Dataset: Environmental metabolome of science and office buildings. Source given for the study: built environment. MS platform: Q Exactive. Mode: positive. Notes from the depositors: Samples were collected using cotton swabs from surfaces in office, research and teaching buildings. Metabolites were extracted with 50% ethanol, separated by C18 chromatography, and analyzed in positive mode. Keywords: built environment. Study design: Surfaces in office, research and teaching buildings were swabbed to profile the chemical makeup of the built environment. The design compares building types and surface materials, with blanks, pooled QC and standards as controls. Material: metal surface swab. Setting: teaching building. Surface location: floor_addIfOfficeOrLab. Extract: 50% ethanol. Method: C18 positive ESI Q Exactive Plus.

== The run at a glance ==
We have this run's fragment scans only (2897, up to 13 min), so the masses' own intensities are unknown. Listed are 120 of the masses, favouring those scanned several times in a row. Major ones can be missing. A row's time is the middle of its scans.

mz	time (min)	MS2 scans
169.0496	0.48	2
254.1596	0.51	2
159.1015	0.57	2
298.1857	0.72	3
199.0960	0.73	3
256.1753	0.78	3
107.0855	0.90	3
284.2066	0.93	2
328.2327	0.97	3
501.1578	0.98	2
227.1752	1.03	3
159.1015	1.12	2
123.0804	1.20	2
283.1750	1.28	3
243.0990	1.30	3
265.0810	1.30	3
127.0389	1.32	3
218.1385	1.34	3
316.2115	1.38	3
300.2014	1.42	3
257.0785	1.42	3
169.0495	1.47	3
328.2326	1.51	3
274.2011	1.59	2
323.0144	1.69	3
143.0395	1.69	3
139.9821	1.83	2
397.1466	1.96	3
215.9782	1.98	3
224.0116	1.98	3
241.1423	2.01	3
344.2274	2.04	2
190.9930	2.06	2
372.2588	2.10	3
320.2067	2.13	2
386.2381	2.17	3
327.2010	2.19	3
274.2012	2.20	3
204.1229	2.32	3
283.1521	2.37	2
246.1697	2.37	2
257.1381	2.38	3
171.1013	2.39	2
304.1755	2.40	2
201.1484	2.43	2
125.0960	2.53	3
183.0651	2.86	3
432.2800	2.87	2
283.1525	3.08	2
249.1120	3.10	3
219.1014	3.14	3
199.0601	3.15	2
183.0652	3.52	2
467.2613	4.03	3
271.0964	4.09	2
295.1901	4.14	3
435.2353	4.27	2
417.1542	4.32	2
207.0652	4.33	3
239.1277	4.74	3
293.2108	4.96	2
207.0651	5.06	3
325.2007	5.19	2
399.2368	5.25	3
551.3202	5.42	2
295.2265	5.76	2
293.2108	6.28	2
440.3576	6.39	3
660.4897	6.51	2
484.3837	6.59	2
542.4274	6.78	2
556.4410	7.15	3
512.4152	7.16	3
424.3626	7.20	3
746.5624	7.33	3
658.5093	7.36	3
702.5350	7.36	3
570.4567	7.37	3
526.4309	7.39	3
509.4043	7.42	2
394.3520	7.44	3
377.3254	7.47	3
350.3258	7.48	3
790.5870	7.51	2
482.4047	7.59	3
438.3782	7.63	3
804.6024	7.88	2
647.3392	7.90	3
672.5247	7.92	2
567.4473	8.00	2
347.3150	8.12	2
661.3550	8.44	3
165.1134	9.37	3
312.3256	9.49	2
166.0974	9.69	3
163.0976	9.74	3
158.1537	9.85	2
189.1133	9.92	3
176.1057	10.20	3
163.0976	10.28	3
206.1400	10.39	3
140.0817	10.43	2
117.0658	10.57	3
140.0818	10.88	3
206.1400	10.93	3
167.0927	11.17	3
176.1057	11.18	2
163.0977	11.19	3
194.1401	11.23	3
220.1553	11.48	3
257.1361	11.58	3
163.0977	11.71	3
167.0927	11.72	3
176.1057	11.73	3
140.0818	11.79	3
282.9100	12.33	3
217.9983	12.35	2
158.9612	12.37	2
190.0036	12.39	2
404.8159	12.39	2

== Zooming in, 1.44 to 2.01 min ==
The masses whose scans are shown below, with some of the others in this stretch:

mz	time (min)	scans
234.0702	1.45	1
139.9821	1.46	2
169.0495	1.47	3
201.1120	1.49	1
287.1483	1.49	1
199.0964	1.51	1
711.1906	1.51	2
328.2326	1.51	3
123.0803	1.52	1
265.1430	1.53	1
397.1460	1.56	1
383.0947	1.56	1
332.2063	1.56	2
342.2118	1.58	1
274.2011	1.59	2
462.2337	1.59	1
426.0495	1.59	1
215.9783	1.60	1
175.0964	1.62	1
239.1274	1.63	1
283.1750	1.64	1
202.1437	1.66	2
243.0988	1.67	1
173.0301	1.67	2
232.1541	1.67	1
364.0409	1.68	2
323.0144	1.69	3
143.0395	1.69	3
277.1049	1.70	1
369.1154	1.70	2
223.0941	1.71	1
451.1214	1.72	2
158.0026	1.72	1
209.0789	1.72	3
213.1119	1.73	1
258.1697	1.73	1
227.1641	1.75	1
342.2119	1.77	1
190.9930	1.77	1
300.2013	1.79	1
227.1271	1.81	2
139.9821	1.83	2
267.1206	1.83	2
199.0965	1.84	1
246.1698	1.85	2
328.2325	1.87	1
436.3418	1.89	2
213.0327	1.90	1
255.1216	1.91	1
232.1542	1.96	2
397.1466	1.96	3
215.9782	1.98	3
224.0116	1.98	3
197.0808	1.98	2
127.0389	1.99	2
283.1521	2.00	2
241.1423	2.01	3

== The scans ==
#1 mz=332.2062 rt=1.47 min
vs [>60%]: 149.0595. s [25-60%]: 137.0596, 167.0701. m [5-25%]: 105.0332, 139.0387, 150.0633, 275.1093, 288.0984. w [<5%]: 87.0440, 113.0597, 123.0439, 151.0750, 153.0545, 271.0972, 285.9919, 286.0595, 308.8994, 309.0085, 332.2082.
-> Ion C16H30NO6+, likely [M+NH4]+ of C16H26O6; structure open. A better scan would help confirm this. Confidence 0.72.
Assigned peaks: 87.0440 = C4H7O2+ | 105.0332 = C7H5O+ | 137.0596 = C8H9O2+ | 139.0387 = C7H7O3+ | 149.0595 = C9H9O2+ | 167.0701 = C9H11O3+ | 332.2082 = precursor

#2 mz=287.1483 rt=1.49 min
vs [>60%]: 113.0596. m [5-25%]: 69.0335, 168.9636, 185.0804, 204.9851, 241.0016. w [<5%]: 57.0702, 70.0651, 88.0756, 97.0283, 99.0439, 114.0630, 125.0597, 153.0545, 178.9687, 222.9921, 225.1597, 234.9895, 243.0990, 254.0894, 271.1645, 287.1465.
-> [M+H]+ of C14H22O6; best candidate, uncertain: C=C(C)C(=O)OCCOCCOCCOC(=O)C(=C)C. Confidence 0.52.
Structure candidates for C14H22O6 [M+H]+, most likely first: C=C(C)C(=O)OCCOCCOCCOC(=O)C(=C)C (52%) | CC=CC(=O)OCCOCCOCCOC(=O)C=CC (4%) | not listed (44%)
Assigned peaks: 69.0335 = C4H5O+ | 113.0596 = C6H9O2+ loss of C8H14O4 | 185.0804 = C9H13O4+ loss of C5H10O2 | 287.1465 = precursor

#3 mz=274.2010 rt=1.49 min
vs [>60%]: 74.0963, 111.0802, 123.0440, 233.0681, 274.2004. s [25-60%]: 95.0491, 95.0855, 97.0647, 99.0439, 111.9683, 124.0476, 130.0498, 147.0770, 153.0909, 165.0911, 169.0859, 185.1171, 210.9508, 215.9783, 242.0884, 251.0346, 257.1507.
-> Best ion formula, uncertain: C14H28NO4+.

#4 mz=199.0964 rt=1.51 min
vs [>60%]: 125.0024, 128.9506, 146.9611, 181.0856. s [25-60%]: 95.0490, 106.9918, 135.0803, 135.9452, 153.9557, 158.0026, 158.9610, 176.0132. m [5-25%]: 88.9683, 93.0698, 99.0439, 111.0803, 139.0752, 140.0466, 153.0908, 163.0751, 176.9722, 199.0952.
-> Ion C10H15O4+, likely [M+H]+ of C10H14O4; structure open. Some main peaks are unassigned, so the spectrum may be mixed.

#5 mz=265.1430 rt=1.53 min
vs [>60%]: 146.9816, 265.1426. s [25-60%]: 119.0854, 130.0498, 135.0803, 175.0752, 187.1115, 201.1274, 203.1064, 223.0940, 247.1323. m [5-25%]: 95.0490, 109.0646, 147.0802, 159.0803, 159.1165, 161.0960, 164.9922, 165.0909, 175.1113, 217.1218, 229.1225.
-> Ion C15H21O4+, likely [M+H]+ of C15H20O4; structure open. Confidence 0.81.
Assigned peaks: 95.0490 = C6H7O+ loss of C9H14O3 | 109.0646 = C7H9O+ loss of C8H12O3 | 119.0854 = C9H11+ loss of C6H10O4 | 135.0803 = C9H11O+ loss of C6H10O3 | 147.0802 = C10H11O+ loss of C5H10O3 | 159.0803 = C11H11O+ loss of C4H10O3 | 159.1165 = C12H15+ loss of C3H6O4 | 161.0960 = C11H13O+ loss of C4H8O3 | 165.0909 = C10H13O2+ loss of C5H8O2 | 175.0752 = C11H11O2+ loss of C4H10O2 | 175.1113 = C12H15O+ loss of C3H6O3 | 187.1115 = C13H15O+ loss of C2H6O3 | 201.1274 = C14H17O+ loss of CH2O2 + H2O | 203.1064 = C13H15O2+ loss of C2H6O2 | 217.1218 = C14H17O2+ loss of CH4O2 | 229.1225 = C15H17O2+ loss of 2 H2O | 247.1323 = C15H19O3+ loss of H2O | 265.1426 = precursor

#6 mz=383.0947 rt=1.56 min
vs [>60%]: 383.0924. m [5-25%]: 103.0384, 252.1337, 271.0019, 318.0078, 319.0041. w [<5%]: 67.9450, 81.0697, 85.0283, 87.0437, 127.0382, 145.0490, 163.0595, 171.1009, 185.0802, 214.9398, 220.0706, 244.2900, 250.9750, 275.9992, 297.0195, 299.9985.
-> Best ion formula, uncertain: C15H20NaO10+. A better scan would help confirm this.

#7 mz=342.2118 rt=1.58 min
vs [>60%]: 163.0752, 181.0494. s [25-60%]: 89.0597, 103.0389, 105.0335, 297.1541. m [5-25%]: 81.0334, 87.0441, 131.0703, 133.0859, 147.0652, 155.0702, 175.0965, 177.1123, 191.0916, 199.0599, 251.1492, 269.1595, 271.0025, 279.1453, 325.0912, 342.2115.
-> Ion C14H32NO8+, likely [M+NH4]+ of C14H28O8; structure open. Confidence 0.87.
Structure candidates for C14H28O8 [M+NH4]+, most likely first: CCOC(=O)COCCOCCOCCOCCOCCO (12%) | not listed (88%)
Assigned peaks: 81.0334 = C5H5O+ | 87.0441 = C4H7O2+ | 89.0597 = C4H9O2+ | 103.0389 = C4H7O3+ | 105.0335 = C7H5O+ | 131.0703 = C6H11O3+ | 133.0859 = C6H13O3+ | 147.0652 = C6H11O4+ | 155.0702 = C8H11O3+ | 163.0752 = C10H11O2+ | 175.0965 = C8H15O4+ | 177.1123 = C8H17O4+ loss of C6H15NO4 | 181.0494 = C9H9O4+ | 251.1492 = C11H23O6+ loss of C3H9NO2 | 269.1595 = C11H25O7+ loss of C3H7NO | 297.1541 = C12H25O8+ loss of C2H7N | 342.2115 = precursor

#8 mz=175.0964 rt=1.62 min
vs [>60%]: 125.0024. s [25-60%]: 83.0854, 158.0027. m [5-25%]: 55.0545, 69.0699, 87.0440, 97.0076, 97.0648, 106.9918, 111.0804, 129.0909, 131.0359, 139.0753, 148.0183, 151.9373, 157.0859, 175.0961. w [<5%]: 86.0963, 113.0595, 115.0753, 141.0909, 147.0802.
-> Ion C8H15O4+, likely [M+H]+ of C8H14O4; structure open. Some main peaks are unassigned, so the spectrum may be mixed.

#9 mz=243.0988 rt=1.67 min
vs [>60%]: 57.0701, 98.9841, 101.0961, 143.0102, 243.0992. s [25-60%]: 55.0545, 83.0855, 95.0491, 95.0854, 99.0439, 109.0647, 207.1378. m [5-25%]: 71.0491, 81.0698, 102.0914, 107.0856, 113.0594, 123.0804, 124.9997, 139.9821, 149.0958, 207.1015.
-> [M+H]+ of C8H19O6P; best candidate, uncertain: 2-butoxyethyl 2-hydroxyethyl hydrogen phosphate, CCCCOCCOP(=O)(O)OCCO. Confidence 0.67. Likely class: Organic phosphoric acids and derivatives.
Structure candidates for C8H19O6P [M+H]+, most likely first: 2-butoxyethyl 2-hydroxyethyl hydrogen phosphate, CCCCOCCOP(=O)(O)OCCO (67%) | 2-(2-butoxyethoxy)ethyl dihydrogen phosphate, CCCCOCCOCCOP(=O)(O)O (5%) | not listed (28%)
Assigned peaks: 55.0545 = C4H7+ | 57.0701 = C4H9+ loss of C4H11O6P | 71.0491 = C4H7O+ | 81.0698 = C6H9+ | 83.0855 = C6H11+ | 95.0491 = C6H7O+ | 95.0854 = C7H11+ | 98.9841 = H4O4P+ loss of C8H16O2 | 99.0439 = C5H7O2+ | 101.0961 = C6H13O+ loss of C2H7O5P | 107.0856 = C8H11+ | 109.0647 = C7H9O+ | 113.0594 = C6H9O2+ | 123.0804 = C8H11O+ | 124.9997 = C2H6O4P+ loss of C6H14O2 | 143.0102 = C2H8O5P+ loss of C6H12O | 243.0992 = precursor

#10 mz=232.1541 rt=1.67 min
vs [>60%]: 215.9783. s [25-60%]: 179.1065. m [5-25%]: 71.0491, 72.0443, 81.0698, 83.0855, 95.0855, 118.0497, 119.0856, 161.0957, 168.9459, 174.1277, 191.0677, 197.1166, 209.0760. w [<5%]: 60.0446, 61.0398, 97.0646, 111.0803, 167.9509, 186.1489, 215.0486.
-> Best ion formula, uncertain: C11H22NO4+. Some main peaks are unassigned, so the spectrum may be mixed.

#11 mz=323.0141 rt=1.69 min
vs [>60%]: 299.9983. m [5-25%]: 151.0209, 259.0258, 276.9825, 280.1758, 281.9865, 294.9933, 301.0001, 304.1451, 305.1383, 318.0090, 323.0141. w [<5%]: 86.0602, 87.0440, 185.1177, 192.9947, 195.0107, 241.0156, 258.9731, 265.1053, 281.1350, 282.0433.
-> Reads as iron adduct ion (FeC12H15N2O3S+). Confidence 0.56.

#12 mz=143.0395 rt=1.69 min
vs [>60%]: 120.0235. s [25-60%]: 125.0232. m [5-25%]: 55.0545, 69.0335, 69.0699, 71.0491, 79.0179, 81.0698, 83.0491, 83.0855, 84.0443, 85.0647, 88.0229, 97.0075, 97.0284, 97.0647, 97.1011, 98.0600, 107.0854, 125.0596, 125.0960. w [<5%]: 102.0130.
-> Low-mass fragments fit 98.0600 C5H8NO+, 97.0647 C6H9O+, 84.0443 C4H6NO+, 83.0491 C5H7O+, 81.0698 C6H9+, 71.0491 C4H7O+, 69.0699 C5H9+, 69.0335 C4H5O+. No confident formula. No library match.

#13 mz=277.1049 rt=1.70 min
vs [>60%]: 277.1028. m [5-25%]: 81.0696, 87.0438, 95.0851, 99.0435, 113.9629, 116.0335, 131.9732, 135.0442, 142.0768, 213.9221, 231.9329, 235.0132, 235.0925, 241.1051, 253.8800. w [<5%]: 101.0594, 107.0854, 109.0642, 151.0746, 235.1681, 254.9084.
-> Best ion formula, uncertain: C13H18NaO5+. A better scan would help confirm this.

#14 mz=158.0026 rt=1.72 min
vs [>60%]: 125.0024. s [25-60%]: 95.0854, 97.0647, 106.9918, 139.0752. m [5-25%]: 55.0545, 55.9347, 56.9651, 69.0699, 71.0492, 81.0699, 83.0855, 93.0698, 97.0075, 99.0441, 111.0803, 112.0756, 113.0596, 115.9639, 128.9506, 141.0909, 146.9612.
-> No confident formula. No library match.

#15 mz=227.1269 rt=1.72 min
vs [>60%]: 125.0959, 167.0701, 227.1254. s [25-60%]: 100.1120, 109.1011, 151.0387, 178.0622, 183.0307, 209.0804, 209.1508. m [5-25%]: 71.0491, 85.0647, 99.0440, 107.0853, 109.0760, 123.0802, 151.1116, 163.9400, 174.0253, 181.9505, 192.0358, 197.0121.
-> Low-mass fragments fit 151.1116 C10H15O+, 125.0959 C8H13O+, 123.0802 C8H11O+, 109.1011 C8H13+, 109.0760 C6H9N2+, 107.0853 C8H11+, 99.0440 C5H7O2+, 85.0647 C5H9O+, 71.0491 C4H7O+. No confident formula. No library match.

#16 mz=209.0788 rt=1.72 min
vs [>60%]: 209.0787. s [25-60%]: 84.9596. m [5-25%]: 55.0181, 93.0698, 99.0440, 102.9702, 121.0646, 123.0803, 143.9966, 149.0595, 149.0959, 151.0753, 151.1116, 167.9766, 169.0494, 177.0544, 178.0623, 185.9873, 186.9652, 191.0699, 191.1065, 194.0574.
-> Low-mass fragments fit 169.0494 C8H9O4+, 151.0753 C9H11O2+, 149.0959 C10H13O+, 123.0803 C8H11O+, 121.0646 C8H9O+, 99.0440 C5H7O2+, 93.0698 C7H9+, 55.0181 C3H3O+. No confident formula. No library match.

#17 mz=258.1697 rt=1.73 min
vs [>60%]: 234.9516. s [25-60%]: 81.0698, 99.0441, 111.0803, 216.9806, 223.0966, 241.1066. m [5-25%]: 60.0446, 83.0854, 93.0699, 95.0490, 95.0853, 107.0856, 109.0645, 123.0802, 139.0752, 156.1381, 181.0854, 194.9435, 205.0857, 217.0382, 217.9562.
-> Best ion formula, uncertain: C13H24NO4+. Confidence 0.69.
Assigned peaks: 81.0698 = C6H9+ loss of C7H15NO4 | 83.0854 = C6H11+ loss of C7H13NO4 | 93.0699 = C7H9+ loss of C6H15NO4 | 95.0490 = C6H7O+ loss of C7H17NO3 | 95.0853 = C7H11+ loss of C6H13NO4 | 99.0441 = C5H7O2+ loss of C8H17NO2 | 107.0856 = C8H11+ loss of C5H13NO4 | 109.0645 = C7H9O+ loss of C6H15NO3 | 111.0803 = C7H11O+ loss of C6H13NO3 | 123.0802 = C8H11O+ loss of C5H13NO3 | 139.0752 = C8H11O2+ loss of C5H13NO2 | 156.1381 = C9H18NO+ loss of C4H6O3 | 181.0854 = C10H13O3+

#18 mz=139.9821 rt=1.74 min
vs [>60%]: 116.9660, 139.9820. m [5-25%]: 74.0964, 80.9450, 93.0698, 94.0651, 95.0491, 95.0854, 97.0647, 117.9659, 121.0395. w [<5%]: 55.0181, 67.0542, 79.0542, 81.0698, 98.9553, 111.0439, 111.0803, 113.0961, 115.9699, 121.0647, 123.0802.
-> No confident formula. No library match.

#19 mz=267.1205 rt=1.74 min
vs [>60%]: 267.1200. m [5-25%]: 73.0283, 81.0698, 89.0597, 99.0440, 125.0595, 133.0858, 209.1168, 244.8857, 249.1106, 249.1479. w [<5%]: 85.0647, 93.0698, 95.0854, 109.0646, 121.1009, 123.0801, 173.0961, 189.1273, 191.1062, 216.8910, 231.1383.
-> Ion C12H20NaO5+, likely [M+Na]+ of C12H20O5; structure open. A better scan would help confirm this. Confidence 0.78.
Assigned peaks: 73.0283 = C3H5O2+ loss of C9H15NaO3 | 81.0698 = C6H9+ loss of C6H11NaO5 | 85.0647 = C5H9O+ loss of C7H11NaO4 | 89.0597 = C4H9O2+ loss of C8H11NaO3 | 93.0698 = C7H9+ loss of C5H11NaO5 | 95.0854 = C7H11+ loss of C5H9NaO5 | 99.0440 = C5H7O2+ loss of C7H13NaO3 | 109.0646 = C7H9O+ loss of C5H11NaO4 | 121.1009 = C9H13+ loss of C3H7NaO5 | 123.0801 = C8H11O+ loss of C4H9NaO4 | 125.0595 = C7H9O2+ loss of C5H11NaO3 | 133.0858 = C6H13O3+ loss of C6H7NaO2 | 173.0961 = C12H13O+ | 191.1062 = C12H15O2+ | 209.1168 = C12H17O3+ | 267.1200 = precursor

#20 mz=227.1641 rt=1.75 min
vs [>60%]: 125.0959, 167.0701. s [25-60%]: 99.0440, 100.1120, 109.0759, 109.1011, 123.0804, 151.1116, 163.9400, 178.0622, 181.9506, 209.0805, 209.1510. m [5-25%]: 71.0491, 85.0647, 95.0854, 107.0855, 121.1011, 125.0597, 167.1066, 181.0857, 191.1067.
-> Ion C13H23O3+, likely [M+H]+ of C13H22O3; structure open. Confidence 0.90.
Assigned peaks: 71.0491 = C4H7O+ loss of C9H16O2 | 85.0647 = C5H9O+ loss of C8H14O2 | 95.0854 = C7H11+ loss of C6H12O3 | 99.0440 = C5H7O2+ loss of C8H16O | 107.0855 = C8H11+ loss of C5H12O3 | 109.1011 = C8H13+ loss of C5H10O3 | 121.1011 = C9H13+ loss of C4H10O3 | 123.0804 = C8H11O+ loss of C5H12O2 | 125.0597 = C7H9O2+ loss of C6H14O | 125.0959 = C8H13O+ loss of C5H10O2 | 151.1116 = C10H15O+ loss of C3H8O2 | 167.1066 = C10H15O2+ loss of C3H8O

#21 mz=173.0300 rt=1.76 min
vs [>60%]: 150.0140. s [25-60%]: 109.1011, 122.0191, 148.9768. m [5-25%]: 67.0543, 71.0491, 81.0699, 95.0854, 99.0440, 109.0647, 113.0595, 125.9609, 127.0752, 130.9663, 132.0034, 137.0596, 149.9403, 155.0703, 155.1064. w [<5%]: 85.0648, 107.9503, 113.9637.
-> Low-mass fragments fit 99.0440 C5H7O2+. No confident formula. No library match.

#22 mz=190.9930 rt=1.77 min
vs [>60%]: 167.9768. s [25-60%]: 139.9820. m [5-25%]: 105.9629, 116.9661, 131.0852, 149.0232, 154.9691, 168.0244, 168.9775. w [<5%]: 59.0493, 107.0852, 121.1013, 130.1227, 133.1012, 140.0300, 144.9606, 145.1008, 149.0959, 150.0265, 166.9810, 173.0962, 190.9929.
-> Likely inorganic or metal-containing ion. Confidence 0.80.

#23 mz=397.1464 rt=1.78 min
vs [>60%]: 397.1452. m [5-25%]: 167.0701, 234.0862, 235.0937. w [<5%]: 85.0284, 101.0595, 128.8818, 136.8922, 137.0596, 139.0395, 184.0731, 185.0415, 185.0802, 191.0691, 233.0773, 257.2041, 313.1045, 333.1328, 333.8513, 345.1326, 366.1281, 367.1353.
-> [M+Na]+ of C17H26O9; a weak lead is Dihydrosyringin, COc1cc(CCCO)cc(OC)c1OC1OC(CO)C(O)C(O)C1O or something close to it. Confidence 0.51.
Structure candidates for C17H26O9 [M+Na]+, most likely first: Dihydrosyringin, COc1cc(CCCO)cc(OC)c1OC1OC(CO)C(O)C(O)C1O (41%) | not listed (59%)
Assigned peaks: 101.0595 = C5H9O2+ | 167.0701 = C9H11O3+ | 185.0415 = C6H10NaO5+ | 185.0802 = C9H13O4+ | 234.0862 = C11H15NaO4+• | 235.0937 = C11H16NaO4+ loss of C6H10O5 | 397.1452 = precursor

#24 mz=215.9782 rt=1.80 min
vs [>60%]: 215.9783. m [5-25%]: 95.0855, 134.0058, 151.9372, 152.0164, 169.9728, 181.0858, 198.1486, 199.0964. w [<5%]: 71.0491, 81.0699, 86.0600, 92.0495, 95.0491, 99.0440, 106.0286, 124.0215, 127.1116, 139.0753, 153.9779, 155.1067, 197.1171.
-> The ion is C7H6NO3S2+.

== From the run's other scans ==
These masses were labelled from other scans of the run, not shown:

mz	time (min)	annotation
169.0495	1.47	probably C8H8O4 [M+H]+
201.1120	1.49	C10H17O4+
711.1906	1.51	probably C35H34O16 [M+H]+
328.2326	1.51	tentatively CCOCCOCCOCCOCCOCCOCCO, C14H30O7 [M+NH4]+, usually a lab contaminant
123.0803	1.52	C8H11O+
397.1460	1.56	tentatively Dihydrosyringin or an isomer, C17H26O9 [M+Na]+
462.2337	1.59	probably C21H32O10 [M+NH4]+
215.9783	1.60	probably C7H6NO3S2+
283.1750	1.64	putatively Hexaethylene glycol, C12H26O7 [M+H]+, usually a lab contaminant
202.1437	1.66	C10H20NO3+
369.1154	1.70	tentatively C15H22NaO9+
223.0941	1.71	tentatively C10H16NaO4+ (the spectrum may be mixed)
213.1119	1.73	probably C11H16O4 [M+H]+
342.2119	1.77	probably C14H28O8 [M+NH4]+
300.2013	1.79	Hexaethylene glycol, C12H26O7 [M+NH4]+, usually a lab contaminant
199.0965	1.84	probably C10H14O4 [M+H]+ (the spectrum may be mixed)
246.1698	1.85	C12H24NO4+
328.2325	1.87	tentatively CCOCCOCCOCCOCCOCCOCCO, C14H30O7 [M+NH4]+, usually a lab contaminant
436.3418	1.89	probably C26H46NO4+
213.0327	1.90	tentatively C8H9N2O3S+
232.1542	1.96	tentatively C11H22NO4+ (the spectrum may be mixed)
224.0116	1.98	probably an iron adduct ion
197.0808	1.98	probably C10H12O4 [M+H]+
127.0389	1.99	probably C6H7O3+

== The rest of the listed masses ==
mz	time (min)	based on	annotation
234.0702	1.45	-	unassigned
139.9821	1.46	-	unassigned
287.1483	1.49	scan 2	tentatively C=C(C)C(=O)OCCOCCOCCOC(=O)C(=C)C, C14H22O6 [M+H]+, usually a lab contaminant
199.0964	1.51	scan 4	probably C10H14O4 [M+H]+ (the spectrum may be mixed)
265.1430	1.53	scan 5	probably C15H20O4 [M+H]+
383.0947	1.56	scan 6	tentatively C15H20NaO10+
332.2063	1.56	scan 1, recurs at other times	probably C16H26O6 [M+NH4]+ (perhaps background, or a peak's tail)
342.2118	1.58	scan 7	probably C14H28O8 [M+NH4]+
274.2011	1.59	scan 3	tentatively C14H28NO4+
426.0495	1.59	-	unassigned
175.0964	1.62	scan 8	probably C8H14O4 [M+H]+ (the spectrum may be mixed)
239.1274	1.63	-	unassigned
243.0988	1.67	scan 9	tentatively 2-butoxyethyl 2-hydroxyethyl hydrogen phosphate, C8H19O6P [M+H]+, usually a lab contaminant
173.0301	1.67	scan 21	unassigned
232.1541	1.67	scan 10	tentatively C11H22NO4+ (the spectrum may be mixed)
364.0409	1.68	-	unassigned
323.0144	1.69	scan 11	probably an iron adduct ion
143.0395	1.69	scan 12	unassigned
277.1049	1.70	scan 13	tentatively C13H18NaO5+
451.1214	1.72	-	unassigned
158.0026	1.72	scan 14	unassigned
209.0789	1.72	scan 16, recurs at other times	unassigned (perhaps background, or a peak's tail)
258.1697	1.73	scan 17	tentatively C13H24NO4+
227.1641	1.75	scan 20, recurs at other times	probably C13H22O3 [M+H]+ (perhaps background, or a peak's tail)
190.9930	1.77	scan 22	probably an inorganic or metal-containing ion
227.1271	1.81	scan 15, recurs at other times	unassigned (perhaps background, or a peak's tail)
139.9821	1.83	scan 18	unassigned
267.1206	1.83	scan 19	probably C12H20O5 [M+Na]+
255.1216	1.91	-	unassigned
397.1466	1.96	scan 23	tentatively Dihydrosyringin or an isomer, C17H26O9 [M+Na]+
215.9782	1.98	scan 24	probably C7H6NO3S2+
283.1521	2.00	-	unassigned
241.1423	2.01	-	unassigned